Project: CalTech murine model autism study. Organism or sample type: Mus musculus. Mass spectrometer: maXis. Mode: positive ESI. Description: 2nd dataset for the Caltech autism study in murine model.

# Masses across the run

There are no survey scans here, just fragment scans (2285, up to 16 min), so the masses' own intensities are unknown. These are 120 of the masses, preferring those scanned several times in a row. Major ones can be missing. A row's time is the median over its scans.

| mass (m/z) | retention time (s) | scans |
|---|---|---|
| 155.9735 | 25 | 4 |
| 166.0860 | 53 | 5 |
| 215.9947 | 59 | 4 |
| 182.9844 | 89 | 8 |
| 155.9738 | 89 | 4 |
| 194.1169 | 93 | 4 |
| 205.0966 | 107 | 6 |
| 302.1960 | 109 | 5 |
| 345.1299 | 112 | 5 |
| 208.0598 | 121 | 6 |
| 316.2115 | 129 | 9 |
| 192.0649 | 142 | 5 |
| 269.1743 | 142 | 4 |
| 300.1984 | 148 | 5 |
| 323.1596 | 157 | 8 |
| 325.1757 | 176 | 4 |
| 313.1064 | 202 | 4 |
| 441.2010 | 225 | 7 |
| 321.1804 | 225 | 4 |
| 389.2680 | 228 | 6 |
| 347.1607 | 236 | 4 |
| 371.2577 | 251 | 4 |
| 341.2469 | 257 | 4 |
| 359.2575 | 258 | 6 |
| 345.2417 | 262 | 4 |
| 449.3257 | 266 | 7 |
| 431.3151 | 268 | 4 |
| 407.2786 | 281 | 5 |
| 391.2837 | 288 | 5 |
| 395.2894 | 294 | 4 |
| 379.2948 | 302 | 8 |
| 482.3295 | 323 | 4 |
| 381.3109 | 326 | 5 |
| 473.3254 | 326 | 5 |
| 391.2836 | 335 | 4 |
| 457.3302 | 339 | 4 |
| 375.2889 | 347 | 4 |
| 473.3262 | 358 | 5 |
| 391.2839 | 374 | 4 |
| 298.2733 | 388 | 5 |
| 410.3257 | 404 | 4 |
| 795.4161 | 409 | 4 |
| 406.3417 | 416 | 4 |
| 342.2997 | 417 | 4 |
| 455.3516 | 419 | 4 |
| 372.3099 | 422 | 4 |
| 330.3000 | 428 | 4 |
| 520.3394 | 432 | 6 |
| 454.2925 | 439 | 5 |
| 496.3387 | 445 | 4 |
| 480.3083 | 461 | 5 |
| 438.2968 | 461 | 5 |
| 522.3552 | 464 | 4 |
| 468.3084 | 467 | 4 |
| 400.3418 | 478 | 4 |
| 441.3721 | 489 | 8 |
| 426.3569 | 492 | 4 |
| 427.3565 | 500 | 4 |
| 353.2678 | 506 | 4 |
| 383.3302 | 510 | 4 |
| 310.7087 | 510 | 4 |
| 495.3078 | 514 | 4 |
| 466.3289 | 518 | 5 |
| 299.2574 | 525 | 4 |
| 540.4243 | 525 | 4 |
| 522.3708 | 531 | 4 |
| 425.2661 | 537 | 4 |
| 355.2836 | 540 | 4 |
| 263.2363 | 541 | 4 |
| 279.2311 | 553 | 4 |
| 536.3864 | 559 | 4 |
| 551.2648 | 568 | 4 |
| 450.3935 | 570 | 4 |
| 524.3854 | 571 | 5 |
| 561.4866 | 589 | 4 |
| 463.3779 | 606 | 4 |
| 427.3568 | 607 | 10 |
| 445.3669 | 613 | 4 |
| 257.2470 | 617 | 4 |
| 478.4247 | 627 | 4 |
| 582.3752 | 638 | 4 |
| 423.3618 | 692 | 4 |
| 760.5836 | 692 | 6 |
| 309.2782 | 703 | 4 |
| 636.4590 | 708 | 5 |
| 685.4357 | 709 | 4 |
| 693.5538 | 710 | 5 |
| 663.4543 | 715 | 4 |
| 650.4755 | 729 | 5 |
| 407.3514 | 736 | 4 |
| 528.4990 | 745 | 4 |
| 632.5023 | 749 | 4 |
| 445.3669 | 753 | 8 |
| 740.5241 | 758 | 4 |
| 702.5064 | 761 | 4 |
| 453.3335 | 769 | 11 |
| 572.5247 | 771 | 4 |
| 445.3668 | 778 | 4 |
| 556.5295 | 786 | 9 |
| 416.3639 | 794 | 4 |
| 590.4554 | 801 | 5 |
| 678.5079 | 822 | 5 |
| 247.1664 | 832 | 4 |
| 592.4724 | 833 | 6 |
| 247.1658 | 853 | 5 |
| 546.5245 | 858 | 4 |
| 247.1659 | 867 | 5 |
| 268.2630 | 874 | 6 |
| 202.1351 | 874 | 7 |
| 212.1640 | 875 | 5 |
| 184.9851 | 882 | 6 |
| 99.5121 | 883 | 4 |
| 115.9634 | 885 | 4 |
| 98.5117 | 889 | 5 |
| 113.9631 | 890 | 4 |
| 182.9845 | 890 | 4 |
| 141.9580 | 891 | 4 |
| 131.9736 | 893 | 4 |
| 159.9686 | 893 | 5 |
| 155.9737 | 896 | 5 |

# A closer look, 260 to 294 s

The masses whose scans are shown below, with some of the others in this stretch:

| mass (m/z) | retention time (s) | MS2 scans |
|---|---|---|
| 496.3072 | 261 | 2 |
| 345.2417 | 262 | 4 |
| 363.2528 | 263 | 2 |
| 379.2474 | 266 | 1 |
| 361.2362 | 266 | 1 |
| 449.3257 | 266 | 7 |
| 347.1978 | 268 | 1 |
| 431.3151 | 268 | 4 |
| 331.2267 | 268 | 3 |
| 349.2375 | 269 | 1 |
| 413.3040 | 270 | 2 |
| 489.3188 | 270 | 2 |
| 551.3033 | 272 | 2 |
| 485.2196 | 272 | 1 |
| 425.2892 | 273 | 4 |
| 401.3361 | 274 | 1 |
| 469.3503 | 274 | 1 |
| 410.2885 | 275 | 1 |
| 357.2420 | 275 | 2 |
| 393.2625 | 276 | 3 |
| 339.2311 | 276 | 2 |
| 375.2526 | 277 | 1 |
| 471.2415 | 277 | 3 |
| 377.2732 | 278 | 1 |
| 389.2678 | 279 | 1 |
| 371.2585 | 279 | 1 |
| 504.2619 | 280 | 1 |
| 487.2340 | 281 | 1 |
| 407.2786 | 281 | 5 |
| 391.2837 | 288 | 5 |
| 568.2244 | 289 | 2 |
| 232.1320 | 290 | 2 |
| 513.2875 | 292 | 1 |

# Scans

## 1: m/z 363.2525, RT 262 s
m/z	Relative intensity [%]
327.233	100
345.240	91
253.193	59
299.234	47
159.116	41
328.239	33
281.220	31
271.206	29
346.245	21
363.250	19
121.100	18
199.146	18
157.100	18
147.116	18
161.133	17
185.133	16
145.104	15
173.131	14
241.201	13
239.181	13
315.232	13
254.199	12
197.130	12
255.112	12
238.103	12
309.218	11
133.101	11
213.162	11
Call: Ion formula C22H35O4+; adduct and structure open. This scan alone may not settle the call.

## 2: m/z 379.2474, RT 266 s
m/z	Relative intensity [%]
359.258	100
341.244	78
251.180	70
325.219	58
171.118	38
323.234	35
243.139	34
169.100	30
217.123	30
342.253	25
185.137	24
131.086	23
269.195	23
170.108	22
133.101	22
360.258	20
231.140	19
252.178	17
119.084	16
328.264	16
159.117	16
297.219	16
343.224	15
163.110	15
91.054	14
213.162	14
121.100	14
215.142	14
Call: Ion formula C22H35O5+; adduct and structure open.

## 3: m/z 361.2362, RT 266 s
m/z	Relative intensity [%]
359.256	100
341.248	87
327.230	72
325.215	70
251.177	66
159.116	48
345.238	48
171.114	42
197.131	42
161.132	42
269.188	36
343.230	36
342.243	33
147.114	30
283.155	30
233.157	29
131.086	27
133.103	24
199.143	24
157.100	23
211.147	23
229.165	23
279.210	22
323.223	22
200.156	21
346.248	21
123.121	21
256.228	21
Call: Ion formula C22H33O4+; adduct and structure open. Much of the strong signal is not assigned to this ion.

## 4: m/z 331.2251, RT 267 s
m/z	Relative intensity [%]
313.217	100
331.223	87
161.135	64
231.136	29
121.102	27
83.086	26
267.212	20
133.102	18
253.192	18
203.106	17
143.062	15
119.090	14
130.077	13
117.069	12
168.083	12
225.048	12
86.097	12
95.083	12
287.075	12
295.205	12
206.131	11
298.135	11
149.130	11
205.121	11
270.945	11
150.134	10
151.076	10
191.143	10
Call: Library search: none. No formula scored well. Low-mass fragments fit 117.069 C9H9+, 83.086 C6H11+.

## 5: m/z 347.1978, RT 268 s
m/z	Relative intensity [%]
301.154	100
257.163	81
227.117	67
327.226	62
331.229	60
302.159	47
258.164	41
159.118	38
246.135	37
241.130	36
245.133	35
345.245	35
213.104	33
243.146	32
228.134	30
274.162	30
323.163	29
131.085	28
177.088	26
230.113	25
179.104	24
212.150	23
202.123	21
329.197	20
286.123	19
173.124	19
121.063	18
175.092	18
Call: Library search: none. No formula scored well. Low-mass fragments fit 131.085 C10H11+.

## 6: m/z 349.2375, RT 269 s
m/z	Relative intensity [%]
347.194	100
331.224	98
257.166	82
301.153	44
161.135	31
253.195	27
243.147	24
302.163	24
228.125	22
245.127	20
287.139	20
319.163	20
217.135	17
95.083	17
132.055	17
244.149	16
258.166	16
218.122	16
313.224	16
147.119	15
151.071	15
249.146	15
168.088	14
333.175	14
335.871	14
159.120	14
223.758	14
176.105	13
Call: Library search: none. No formula scored well. Low-mass fragments fit 132.055 C7H6N3+.

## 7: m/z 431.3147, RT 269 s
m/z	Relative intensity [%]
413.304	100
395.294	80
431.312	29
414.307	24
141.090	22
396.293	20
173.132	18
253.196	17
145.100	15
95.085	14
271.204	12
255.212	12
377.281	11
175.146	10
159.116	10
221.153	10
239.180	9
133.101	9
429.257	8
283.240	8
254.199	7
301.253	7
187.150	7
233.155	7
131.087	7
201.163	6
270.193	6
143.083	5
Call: Ion formula C27H43O4+; adduct and structure open. Likely class: Steroids and steroid derivatives.
Peaks: 95.085 C7H11+ | 133.101 C10H13+ | 141.090 C8H13O2+ | 145.100 C11H13+ | 159.116 C12H15+ | 173.132 C13H17+ | 201.163 C15H21+ | 221.153 C14H21O2+ | 271.204 C19H27O+ | 283.240 C21H31+ | 377.281 C27H37O+ (3 H2O lost) | 395.294 C27H39O2+ (2 H2O lost) | 413.304 C27H41O3+ (H2O lost) | 431.312 C27H43O4+ precursor

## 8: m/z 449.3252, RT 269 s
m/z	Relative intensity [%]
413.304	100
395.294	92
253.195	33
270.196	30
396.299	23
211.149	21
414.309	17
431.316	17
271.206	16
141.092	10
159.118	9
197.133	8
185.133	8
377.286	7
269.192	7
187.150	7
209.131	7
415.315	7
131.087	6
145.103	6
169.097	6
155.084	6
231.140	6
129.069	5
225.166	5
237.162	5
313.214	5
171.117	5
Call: Ion formula C27H45O5+; adduct and structure open. This scan alone may not settle the call.

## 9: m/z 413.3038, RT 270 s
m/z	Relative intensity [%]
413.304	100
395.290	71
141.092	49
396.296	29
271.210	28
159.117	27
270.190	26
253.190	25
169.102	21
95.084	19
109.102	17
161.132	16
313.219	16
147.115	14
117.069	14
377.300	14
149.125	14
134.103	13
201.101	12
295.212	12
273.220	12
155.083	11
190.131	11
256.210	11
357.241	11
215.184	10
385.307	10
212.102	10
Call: Ion C27H41O3+, likely [M+H]+ of C27H40O3; structure open.

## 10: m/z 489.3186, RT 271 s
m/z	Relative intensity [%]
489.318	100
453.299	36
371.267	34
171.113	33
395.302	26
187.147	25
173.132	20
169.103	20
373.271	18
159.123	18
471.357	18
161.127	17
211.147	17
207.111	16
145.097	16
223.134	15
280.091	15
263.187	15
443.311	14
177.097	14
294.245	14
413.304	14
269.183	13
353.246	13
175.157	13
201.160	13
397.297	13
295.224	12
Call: Ion formula probably C29H45O6+. This scan alone may not settle the call. Much of the strong signal is not assigned to this ion.

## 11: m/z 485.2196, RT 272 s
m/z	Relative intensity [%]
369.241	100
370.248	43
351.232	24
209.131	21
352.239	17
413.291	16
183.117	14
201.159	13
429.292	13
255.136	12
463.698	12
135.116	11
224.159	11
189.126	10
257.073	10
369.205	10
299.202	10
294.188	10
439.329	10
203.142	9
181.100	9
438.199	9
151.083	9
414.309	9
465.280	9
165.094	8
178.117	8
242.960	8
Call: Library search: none. No formula scored well. Low-mass fragments fit 135.116 C10H15+.

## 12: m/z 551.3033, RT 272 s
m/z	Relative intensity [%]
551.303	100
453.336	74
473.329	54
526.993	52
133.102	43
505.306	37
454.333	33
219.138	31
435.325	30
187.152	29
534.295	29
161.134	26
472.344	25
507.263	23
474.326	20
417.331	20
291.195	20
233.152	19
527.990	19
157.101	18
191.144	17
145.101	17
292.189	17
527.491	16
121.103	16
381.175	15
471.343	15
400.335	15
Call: Ion formula probably C30H47O7S+. This scan alone may not settle the call.

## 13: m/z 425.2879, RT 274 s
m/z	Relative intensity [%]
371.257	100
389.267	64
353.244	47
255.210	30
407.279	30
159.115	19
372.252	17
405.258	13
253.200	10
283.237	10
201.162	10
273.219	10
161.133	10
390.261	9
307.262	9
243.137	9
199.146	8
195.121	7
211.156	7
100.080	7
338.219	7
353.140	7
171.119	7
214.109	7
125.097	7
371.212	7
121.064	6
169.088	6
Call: Ion formula probably C24H41O6+. Likely class: Steroids and steroid derivatives.
Peaks: 121.064 C8H9O+ | 195.121 C8H19O5+ | 199.146 C15H19+ | 201.162 C15H21+ | 307.262 C20H35O2+ | 371.257 C24H35O3+ (3 H2O lost) | 389.267 C24H37O4+ (2 H2O lost) | 407.279 C24H39O5+ (H2O lost)

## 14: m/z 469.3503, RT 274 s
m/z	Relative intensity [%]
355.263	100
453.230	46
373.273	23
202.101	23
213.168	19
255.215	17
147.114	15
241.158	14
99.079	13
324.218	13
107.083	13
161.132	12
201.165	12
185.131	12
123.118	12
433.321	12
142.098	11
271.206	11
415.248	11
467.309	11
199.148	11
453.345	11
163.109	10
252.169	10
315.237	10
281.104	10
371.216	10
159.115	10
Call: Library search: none. No formula scored well. Low-mass fragments fit 161.132 C12H17+.

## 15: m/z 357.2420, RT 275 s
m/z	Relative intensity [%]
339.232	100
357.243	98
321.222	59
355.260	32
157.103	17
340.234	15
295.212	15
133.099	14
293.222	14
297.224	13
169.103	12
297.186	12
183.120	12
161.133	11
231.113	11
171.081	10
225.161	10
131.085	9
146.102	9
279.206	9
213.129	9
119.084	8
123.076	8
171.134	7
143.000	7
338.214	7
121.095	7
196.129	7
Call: Ion formula C23H33O3+; adduct and structure open.

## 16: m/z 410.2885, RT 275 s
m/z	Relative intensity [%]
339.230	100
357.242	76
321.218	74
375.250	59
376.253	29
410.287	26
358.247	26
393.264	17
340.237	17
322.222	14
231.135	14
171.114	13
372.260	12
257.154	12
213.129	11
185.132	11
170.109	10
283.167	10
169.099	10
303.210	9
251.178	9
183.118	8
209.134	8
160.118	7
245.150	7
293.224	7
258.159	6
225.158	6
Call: Ion C23H40NO5+, likely [M+NH4]+ of C23H36O5; structure open. Likely class: Steroids and steroid derivatives.
Structure candidates for C23H36O5 [M+NH4]+, most likely first: CC(CC(=O)O)C1CCC2C3C(=O)CC4CC(O)CCC4(C)C3CC(O)C12C, p=0.24 | CC12CCC(O)CC1CC(=O)C1C2CC(O)C2(C)C(CCCC(=O)O)CCC12, p=0.07 | CCCC1(C(O)CC=CC2C(O)CC(=O)C2CC=CCCCC(=O)O)CCC1, p=0.06 | CC(CCC(=O)O)C1CCC2C3C(O)CC4CC(O)CCC4(C)C3CC3OC312, p=0.03 | none of these, p=0.60
Peaks: 185.132 C14H17+ | 293.224 C22H29+ | 321.218 C23H29O+ | 339.230 C23H31O2+ | 340.237 C23H32O2+• | 357.242 C23H33O3+ (2 H2O + NH3 lost) | 375.250 C23H35O4+ (H2O + NH3 lost) | 410.287 C23H40NO5+ precursor

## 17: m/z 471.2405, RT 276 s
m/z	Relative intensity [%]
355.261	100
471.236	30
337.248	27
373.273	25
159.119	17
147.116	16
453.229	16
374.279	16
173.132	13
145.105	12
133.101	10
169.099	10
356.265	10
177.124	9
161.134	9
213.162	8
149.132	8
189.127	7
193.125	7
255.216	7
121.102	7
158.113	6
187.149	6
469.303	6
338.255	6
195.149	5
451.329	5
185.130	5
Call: Ion formula probably C24H39O7S+.

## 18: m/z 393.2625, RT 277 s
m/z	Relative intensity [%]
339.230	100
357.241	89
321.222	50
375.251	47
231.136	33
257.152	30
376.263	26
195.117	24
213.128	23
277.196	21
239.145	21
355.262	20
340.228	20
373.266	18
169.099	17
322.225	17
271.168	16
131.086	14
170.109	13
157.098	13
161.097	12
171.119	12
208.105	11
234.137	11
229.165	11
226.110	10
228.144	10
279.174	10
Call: Elutes with scan 16, and the two masses fit one molecule, C23H36O5, as [M+NH4]+ there and [M+H]+ here. So this ion is probably C23H37O5+.

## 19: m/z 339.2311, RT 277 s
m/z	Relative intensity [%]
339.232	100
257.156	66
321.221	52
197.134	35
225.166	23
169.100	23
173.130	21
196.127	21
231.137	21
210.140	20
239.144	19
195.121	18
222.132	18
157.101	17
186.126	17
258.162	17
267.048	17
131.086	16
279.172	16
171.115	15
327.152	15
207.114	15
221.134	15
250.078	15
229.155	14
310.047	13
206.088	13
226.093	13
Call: Ion formula probably C23H31O2+.

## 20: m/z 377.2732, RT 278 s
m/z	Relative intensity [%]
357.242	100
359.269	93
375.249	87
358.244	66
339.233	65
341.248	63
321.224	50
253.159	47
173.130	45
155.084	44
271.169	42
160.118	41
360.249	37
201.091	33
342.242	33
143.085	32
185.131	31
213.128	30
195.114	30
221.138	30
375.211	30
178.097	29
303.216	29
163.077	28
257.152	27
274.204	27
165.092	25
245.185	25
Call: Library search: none. No formula scored well. Low-mass fragments fit 155.084 C12H11+, 143.085 C11H11+.

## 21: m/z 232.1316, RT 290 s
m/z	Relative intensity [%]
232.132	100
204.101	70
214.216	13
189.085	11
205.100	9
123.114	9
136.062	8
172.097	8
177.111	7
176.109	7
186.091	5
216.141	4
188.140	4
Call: Ion formula C14H18NO2+; adduct and structure open. This scan alone may not settle the call.
Structure candidates for C14H17NO2 [M+H]+, most likely first: 6-ethoxy-2,2,4-trimethylquinolin-8-one, CCOC1=CC(=O)C2=NC(C)(C)C=C(C)C2=C1, p=0.14 | none of these, p=0.86
Peaks: 186.091 C12H12NO+ (C2H6O lost) | 204.101 C12H14NO2+ (C2H4 lost) | 232.132 C14H18NO2+ precursor

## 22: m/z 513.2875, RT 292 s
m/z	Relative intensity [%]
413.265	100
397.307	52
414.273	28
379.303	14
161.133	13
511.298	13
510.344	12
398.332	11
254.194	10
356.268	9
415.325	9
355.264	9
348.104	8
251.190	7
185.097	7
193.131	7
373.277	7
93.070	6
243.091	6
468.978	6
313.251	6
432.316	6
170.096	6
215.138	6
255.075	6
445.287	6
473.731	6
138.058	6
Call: Ion formula probably C27H45O7S+.

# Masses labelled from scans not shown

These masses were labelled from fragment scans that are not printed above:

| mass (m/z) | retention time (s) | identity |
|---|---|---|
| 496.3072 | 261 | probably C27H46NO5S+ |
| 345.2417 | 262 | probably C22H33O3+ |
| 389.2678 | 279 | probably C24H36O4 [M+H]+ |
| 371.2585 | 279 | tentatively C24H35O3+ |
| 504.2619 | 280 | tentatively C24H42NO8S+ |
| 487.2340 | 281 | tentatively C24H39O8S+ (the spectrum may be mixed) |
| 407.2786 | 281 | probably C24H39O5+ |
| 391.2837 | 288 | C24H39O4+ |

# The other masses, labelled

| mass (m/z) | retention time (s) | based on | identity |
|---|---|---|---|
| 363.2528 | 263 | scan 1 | probably C22H35O4+ |
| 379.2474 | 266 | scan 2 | probably C22H35O5+ |
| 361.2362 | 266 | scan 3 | probably C22H33O4+ (the spectrum may be mixed) |
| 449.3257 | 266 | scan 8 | probably C27H45O5+ |
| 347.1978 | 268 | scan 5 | unlabelled |
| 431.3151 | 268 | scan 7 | C27H43O4+ |
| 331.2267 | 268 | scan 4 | unlabelled |
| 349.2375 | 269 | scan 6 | unlabelled |
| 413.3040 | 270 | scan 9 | probably C27H40O3 [M+H]+ |
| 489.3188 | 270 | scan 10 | tentatively C29H45O6+ (the spectrum may be mixed) |
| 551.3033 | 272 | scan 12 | tentatively C30H47O7S+ |
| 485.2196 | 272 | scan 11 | unlabelled |
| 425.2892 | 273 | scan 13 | tentatively C24H41O6+ |
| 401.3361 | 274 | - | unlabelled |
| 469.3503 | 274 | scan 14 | unlabelled |
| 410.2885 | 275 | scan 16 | probably C23H36O5 [M+NH4]+ |
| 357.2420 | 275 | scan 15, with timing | probably [M+H-2H2O]+ of the molecule that gives 410.2885 (C23H36O5) |
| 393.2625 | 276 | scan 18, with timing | probably [M+H]+ of the molecule that gives 410.2885 (C23H36O5) |
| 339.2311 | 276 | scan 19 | tentatively C23H31O2+ |
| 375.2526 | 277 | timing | probably [M+H-H2O]+ of the molecule that gives 410.2885 (C23H36O5) |
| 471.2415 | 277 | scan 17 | tentatively C24H39O7S+ |
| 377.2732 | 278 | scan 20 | unlabelled |
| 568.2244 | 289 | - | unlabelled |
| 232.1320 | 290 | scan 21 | probably C14H18NO2+ |
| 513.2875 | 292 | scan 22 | tentatively C27H45O7S+ |

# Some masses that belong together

- At 275 s, 4 masses probably come from one molecule, C23H36O5: 410.2885 [M+NH4]+, 393.2625 [M+H]+, 375.2526 [M+H-H2O]+ and 357.2420 [M+H-2H2O]+.